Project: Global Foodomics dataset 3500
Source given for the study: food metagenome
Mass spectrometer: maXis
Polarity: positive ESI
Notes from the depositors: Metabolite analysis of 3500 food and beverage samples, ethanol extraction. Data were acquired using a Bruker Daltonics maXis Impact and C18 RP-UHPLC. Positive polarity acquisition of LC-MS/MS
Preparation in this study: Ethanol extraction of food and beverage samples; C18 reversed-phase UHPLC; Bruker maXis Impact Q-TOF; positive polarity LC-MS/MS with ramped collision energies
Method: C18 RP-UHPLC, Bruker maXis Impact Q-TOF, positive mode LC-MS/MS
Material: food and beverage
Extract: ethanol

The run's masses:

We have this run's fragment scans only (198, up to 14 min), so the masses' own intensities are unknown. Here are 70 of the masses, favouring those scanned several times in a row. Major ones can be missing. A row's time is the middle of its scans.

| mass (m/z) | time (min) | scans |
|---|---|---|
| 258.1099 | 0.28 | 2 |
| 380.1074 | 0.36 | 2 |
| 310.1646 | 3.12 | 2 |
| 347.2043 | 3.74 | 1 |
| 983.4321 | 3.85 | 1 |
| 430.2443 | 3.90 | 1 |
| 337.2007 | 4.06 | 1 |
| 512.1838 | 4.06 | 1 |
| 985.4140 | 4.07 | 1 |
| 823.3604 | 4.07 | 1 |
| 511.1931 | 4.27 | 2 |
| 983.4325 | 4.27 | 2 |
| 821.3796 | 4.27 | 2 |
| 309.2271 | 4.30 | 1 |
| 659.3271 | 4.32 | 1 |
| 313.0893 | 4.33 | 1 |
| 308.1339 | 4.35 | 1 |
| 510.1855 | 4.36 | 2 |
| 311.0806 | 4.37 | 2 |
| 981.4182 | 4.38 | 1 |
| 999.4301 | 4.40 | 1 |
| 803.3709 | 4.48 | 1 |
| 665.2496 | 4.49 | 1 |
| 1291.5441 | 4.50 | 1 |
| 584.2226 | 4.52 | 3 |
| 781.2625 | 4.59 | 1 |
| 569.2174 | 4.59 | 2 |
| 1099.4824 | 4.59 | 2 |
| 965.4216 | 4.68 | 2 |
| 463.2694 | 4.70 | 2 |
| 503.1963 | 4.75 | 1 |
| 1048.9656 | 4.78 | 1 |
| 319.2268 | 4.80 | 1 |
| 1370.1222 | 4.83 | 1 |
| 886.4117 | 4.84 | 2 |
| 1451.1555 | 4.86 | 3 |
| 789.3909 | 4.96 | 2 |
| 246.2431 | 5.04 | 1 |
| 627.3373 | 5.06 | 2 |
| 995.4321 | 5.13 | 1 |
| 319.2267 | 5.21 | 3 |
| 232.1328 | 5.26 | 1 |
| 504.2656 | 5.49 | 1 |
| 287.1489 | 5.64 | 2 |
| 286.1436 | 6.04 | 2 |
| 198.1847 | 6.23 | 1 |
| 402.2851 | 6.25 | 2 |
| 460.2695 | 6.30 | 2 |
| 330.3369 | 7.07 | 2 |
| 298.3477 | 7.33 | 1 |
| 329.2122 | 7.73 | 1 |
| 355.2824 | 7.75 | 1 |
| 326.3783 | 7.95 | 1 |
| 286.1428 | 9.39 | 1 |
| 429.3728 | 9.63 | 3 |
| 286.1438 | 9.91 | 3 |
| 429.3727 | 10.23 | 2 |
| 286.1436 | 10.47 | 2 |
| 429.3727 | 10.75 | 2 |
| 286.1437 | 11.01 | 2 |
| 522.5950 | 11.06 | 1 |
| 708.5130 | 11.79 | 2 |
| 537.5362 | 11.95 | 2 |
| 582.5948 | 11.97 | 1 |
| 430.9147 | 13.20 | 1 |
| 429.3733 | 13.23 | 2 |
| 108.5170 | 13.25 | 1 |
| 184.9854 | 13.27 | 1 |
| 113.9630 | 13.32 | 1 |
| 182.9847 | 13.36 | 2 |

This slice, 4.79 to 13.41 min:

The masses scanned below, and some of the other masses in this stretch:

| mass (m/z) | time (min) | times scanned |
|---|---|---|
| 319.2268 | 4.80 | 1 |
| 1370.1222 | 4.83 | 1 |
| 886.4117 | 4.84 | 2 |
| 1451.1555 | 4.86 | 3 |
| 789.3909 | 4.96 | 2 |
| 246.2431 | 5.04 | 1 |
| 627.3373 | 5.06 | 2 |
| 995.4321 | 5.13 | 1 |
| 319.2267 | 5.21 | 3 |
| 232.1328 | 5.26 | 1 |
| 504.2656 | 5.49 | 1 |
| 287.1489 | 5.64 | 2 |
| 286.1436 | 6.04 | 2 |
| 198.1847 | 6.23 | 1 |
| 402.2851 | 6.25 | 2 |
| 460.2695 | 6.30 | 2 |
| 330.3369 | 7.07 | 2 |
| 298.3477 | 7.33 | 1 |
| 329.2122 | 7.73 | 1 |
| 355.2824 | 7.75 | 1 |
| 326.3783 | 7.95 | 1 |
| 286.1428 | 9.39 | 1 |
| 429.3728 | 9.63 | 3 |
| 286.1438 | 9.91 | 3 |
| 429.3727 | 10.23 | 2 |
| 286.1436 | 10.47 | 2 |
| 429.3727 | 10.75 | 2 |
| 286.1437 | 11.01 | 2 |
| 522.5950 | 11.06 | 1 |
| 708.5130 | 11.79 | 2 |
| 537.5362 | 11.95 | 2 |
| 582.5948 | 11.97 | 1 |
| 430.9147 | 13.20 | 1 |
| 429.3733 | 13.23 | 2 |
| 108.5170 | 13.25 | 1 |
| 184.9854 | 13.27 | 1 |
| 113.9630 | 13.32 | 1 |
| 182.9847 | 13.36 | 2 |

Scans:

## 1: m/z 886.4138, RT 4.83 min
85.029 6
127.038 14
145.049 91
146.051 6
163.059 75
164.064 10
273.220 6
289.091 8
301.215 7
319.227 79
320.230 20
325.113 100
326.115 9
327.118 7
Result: By mass alone: 85.029 C4H5O2+.

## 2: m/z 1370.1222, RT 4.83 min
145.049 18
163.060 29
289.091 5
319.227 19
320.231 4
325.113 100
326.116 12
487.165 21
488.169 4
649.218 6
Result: No annotation.

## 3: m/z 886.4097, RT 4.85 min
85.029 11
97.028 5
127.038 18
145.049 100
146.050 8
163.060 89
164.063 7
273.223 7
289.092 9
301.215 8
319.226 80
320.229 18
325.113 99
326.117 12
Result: By mass alone: 85.029 C4H5O2+.

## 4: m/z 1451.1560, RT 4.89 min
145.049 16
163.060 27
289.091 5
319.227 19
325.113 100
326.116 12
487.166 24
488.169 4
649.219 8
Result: No confident match or formula.

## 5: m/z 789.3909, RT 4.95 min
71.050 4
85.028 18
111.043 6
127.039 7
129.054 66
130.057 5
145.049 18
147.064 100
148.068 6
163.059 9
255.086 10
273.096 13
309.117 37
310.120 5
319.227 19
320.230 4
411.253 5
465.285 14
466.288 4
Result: [M+H]+ of Dulcoside a (C38H60O17); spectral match. C=C1CC23CCC4C(C)(C(=O)OC5OC(CO)C(O)C(O)C5O)CCCC4(C)C2CCC1(OC1OC(CO)C(O)C(O)C1OC1OC(C)C(O)C(O)C1O)C3 Isomers are not excluded.
Fragment ions:
309.117: C12H21O9+
273.096: C12H17O7+
255.086: C12H15O6+
147.064: C6H11O4+
129.054: C6H9O3+
111.043: C6H7O2+
85.028: C4H5O2+
71.050: C4H7O+

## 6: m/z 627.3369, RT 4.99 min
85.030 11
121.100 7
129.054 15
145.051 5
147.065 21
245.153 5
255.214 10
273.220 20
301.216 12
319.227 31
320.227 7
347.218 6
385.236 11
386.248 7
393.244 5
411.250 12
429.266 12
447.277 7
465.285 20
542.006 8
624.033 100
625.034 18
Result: Ion formula C32H51O12+; adduct and structure open. This scan alone may not settle the call.

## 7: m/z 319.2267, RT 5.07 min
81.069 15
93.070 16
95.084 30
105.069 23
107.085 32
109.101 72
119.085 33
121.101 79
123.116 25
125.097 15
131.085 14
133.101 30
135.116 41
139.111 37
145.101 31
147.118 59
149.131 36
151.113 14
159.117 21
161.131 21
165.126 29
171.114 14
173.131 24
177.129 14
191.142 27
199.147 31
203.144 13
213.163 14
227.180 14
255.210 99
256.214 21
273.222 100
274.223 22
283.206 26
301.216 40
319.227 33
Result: Ion C20H31O3+, likely [M+H]+ of C20H30O3; structure open.
Structure candidates, most likely first:
Isosteviol, CC12CCC3C(CCC4C(C)(C(=O)O)CCCC34C)(CC1=O)C2 as [M+H]+: 0.23
Steviol, C=C1CC23CCC4C(C)(C(=O)O)CCCC4(C)C2CCC1(O)C3 as [M+H]+: 0.12
C=C1CCC2C(C)(C(=O)O)CCCC2(C)C1CCC(=CCO)CO as [M+H-H2O]+: 0.08
not listed: 0.57
Fragment ions:
319.227: precursor
283.206: C20H27O+ loss of 2 H2O
255.210: C19H27+ loss of CH2O2 + H2O
213.163: C16H21+ loss of C4H10O3
199.147: C15H19+ loss of C5H12O3
191.142: C13H19O+ loss of C7H12O2
173.131: C13H17+ loss of C7H14O3
165.126: C11H17O+ loss of C9H14O2
159.117: C12H15+ loss of C8H16O3
149.131: C11H17+ loss of C9H14O3
145.101: C11H13+ loss of C9H18O3
139.111: C9H15O+ loss of C11H16O2
135.116: C10H15+ loss of C10H16O3
133.101: C10H13+ loss of C10H18O3
131.085: C10H11+ loss of C10H20O3
123.116: C9H15+ loss of C11H16O3
121.101: C9H13+ loss of C11H18O3
119.085: C9H11+
109.101: C8H13+
107.085: C8H11+
105.069: C8H9+
95.084: C7H11+
93.070: C7H9+
81.069: C6H9+

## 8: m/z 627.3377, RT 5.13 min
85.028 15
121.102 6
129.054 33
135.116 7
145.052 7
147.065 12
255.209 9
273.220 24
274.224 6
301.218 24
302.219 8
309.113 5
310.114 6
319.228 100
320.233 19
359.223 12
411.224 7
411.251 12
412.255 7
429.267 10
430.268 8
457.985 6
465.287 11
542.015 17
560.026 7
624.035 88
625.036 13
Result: Ion C32H51O12+, likely [M+H]+ of C32H50O12; structure open.

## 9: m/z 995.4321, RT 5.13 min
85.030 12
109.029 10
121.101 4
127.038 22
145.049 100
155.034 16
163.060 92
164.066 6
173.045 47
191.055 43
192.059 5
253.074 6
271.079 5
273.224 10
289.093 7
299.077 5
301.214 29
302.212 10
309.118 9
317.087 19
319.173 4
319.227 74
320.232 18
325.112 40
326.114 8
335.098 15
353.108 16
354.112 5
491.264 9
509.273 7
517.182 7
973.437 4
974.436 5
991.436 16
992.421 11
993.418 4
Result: Tentative composition C45H71O24+.
Fragment ions:
517.182: C30H29O8+
509.273: C27H41O9+
353.108: C13H21O11+
325.112: C12H21O10+
319.173: C15H27O7+
301.214: C20H29O2+
271.079: C12H15O7+
191.055: C7H11O6+
173.045: C7H9O5+
155.034: C7H7O4+
121.101: C9H13+
109.029: C6H5O2+

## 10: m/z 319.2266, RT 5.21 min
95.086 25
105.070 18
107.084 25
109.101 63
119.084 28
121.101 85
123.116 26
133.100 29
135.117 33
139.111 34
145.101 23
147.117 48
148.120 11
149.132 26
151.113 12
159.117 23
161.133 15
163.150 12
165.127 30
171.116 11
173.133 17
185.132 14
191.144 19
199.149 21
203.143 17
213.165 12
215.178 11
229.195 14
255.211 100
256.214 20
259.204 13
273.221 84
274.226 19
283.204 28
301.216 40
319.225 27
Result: Ion C20H31O3+, likely [M+H]+ of C20H30O3; structure open.
Structure candidates, most likely first:
Isosteviol, CC12CCC3C(CCC4C(C)(C(=O)O)CCCC34C)(CC1=O)C2 as [M+H]+: 0.23
Steviol, C=C1CC23CCC4C(C)(C(=O)O)CCCC4(C)C2CCC1(O)C3 as [M+H]+: 0.12
C=C1CCC2C(C)(C(=O)O)CCCC2(C)C1CCC(=CCO)CO as [M+H-H2O]+: 0.08
not listed: 0.57
Fragment ions:
319.225: precursor
283.204: C20H27O+ loss of 2 H2O
273.221: C19H29O+ loss of CH2O2
259.204: C18H27O+ loss of C2H4O2
229.195: C17H25+ loss of C3H6O3
215.178: C16H23+ loss of C4H8O3
203.143: C14H19O+ loss of C6H12O2
185.132: C14H17+ loss of C6H14O3
173.133: C13H17+ loss of C7H14O3
171.116: C13H15+ loss of C7H16O3
165.127: C11H17O+ loss of C9H14O2
161.133: C12H17+ loss of C8H14O3
159.117: C12H15+ loss of C8H16O3
149.132: C11H17+ loss of C9H14O3
147.117: C11H15+ loss of C9H16O3
145.101: C11H13+ loss of C9H18O3
139.111: C9H15O+ loss of C11H16O2
135.117: C10H15+ loss of C10H16O3
133.100: C10H13+ loss of C10H18O3
123.116: C9H15+ loss of C11H16O3
121.101: C9H13+ loss of C11H18O3
109.101: C8H13+
107.084: C8H11+
105.070: C8H9+
95.086: C7H11+

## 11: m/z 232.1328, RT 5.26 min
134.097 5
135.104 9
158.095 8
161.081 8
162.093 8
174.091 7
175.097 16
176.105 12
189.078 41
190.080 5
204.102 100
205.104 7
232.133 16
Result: Ion C14H18NO2+, likely [M+H]+ of C14H17NO2; structure open. This scan alone may not settle the call.
Structure candidates for C14H17NO2 [M+H]+, most likely first:
Pyrrolidine, 1-(m-methoxycinnamoyl)-, COc1cccc(C=CC(=O)N2CCCC2)c1: 0.25
Piperlotine A, COc1ccc(C=CC(=O)N2CCCC2)cc1: 0.04
not listed: 0.71
Fragment ions:
232.133: precursor
204.102: C12H14NO2+ loss of C2H4
189.078: C11H11NO2+•
174.091: C11H12NO+ loss of C3H6O
134.097: C9H12N+ loss of C5H6O2

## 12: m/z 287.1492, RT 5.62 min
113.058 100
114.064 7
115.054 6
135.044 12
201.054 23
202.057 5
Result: Ion formula C14H23O6+; adduct and structure open. This ion alone may not settle the call.
Fragment ions:
135.044: C8H7O2+
115.054: C9H7+
113.058: C6H9O2+ loss of C8H14O4

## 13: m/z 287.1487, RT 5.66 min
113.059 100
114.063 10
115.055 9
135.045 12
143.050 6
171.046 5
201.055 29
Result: Tentative composition C14H23O6+. This ion alone may not settle the call.
Fragment ions:
113.059: C6H9O2+ loss of C8H14O4

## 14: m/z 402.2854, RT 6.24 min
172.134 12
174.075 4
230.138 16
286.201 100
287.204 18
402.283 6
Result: Tentatively butyl 3-[bis(3-butoxy-3-oxopropyl)amino]propanoate, CCCCOC(=O)CCN(CCC(=O)OCCCC)CCC(=O)OCCCC (C21H39NO6, [M+H]+).
Structure candidates for C21H39NO6 [M+H]+, most likely first:
butyl 3-[bis(3-butoxy-3-oxopropyl)amino]propanoate, CCCCOC(=O)CCN(CCC(=O)OCCCC)CCC(=O)OCCCC: 0.54
CC(C)COC(=O)CCN(CCC(=O)OCC(C)C)CCC(=O)OCC(C)C: 0.09
not listed: 0.37
Fragment ions:
402.283: precursor
286.201: C15H28NO4+ loss of C6H12O2
230.138: C11H20NO4+ loss of C10H20O2
174.075: C7H12NO4+

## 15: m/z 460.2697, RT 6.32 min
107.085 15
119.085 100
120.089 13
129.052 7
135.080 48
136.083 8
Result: By mass alone: 135.080 C9H11O+, 119.085 C9H11+, 107.085 C8H11+. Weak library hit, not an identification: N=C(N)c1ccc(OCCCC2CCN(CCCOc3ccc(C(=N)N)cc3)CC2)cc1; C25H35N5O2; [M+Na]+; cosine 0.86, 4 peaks.

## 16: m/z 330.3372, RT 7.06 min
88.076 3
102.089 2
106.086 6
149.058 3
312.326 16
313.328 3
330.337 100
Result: Ion formula C20H44NO2+; adduct and structure open.

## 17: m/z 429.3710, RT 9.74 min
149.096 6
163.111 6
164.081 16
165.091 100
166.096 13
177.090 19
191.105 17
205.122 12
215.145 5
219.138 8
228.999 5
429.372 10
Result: Ion C29H49O2+, likely [M+H]+ of C29H48O2; structure open.
Fragment ions:
429.372: precursor
219.138: C14H19O2+
205.122: C13H17O2+
191.105: C12H15O2+
177.090: C11H13O2+
165.091: C10H13O2+
163.111: C11H15O+
149.096: C10H13O+

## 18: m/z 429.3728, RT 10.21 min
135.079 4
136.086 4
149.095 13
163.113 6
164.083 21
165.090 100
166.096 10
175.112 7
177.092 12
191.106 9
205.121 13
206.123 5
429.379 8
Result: Ion C29H49O2+, likely [M+H]+ of C29H48O2; structure open. Likely class: Prenol lipids.
Fragment ions:
205.121: C13H17O2+
191.106: C12H15O2+
175.112: C12H15O+
165.090: C10H13O2+
164.083: C10H12O2+•
149.095: C10H13O+

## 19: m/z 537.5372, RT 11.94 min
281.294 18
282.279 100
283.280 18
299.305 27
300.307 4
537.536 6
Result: Tentatively N-[2-(hexadecanoylamino)ethyl]hexadecanamide, CCCCCCCCCCCCCCCC(=O)NCCNC(=O)CCCCCCCCCCCCCCC or a related isomer (C34H68N2O2, [M+H]+).
Fragment ions:
537.536: precursor
299.305: C18H39N2O+
282.279: C18H36NO+
281.294: C18H37N2+

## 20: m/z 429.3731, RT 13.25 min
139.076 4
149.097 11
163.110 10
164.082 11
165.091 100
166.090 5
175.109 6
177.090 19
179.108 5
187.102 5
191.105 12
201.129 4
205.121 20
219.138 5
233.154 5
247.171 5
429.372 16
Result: Ion formula C29H49O2+; adduct and structure open. This scan alone may not settle the call.
Fragment ions:
429.372: precursor
233.154: C15H21O2+ loss of C14H28
205.121: C13H17O2+
177.090: C11H13O2+
165.091: C10H13O2+
164.082: C10H12O2+•
139.076: C8H11O2+

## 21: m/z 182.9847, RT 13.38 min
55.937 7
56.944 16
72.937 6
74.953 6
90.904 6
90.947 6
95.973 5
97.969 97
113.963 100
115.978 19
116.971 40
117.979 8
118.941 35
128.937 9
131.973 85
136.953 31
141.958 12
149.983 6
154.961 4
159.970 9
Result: Reads as inorganic or metal-containing ion.

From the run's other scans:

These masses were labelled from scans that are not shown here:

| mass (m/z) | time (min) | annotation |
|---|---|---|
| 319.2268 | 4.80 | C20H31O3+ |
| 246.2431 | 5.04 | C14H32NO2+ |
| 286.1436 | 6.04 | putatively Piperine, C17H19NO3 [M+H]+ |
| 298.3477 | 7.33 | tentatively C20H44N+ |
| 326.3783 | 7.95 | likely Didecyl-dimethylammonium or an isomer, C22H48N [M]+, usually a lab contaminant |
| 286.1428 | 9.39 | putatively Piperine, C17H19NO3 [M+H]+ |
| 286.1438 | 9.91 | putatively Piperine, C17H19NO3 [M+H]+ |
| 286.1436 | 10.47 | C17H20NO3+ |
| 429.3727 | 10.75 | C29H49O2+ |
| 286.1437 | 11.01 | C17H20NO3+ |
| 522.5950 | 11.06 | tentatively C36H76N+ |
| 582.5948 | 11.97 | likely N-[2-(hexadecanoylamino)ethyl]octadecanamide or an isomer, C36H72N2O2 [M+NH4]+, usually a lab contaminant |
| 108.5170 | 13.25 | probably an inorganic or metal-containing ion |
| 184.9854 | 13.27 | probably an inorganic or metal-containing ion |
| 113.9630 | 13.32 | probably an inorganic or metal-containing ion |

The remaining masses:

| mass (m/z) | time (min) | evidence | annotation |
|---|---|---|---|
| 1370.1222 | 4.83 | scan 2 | unknown |
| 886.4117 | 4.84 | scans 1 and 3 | unknown |
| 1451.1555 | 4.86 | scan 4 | unknown |
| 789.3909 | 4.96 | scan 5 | putatively Dulcoside a or an isomer, C38H60O17 [M+H]+ |
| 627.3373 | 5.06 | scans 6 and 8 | probably C32H50O12 [M+H]+ |
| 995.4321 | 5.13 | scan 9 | tentatively C45H71O24+ |
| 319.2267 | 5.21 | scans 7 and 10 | probably C20H30O3 [M+H]+ |
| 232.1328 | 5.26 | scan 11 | probably C14H17NO2 [M+H]+ |
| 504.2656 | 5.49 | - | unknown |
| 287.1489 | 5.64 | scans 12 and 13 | probably C14H23O6+ |
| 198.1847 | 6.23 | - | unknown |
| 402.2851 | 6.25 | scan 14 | tentatively butyl 3-[bis(3-butoxy-3-oxopropyl)amino]propanoate, C21H39NO6 [M+H]+, usually a lab contaminant |
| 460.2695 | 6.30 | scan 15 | unknown |
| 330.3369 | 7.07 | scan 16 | probably C20H44NO2+ |
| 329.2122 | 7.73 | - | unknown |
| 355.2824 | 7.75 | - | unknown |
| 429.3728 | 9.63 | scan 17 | probably C29H48O2 [M+H]+ |
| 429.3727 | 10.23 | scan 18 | probably C29H48O2 [M+H]+ |
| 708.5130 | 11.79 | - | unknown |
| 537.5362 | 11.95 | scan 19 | tentatively N-[2-(hexadecanoylamino)ethyl]hexadecanamide or an isomer, C34H68N2O2 [M+H]+, usually a lab contaminant |
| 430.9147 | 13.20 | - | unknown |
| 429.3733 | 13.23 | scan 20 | probably C29H49O2+ |
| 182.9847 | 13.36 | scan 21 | probably an inorganic or metal-containing ion |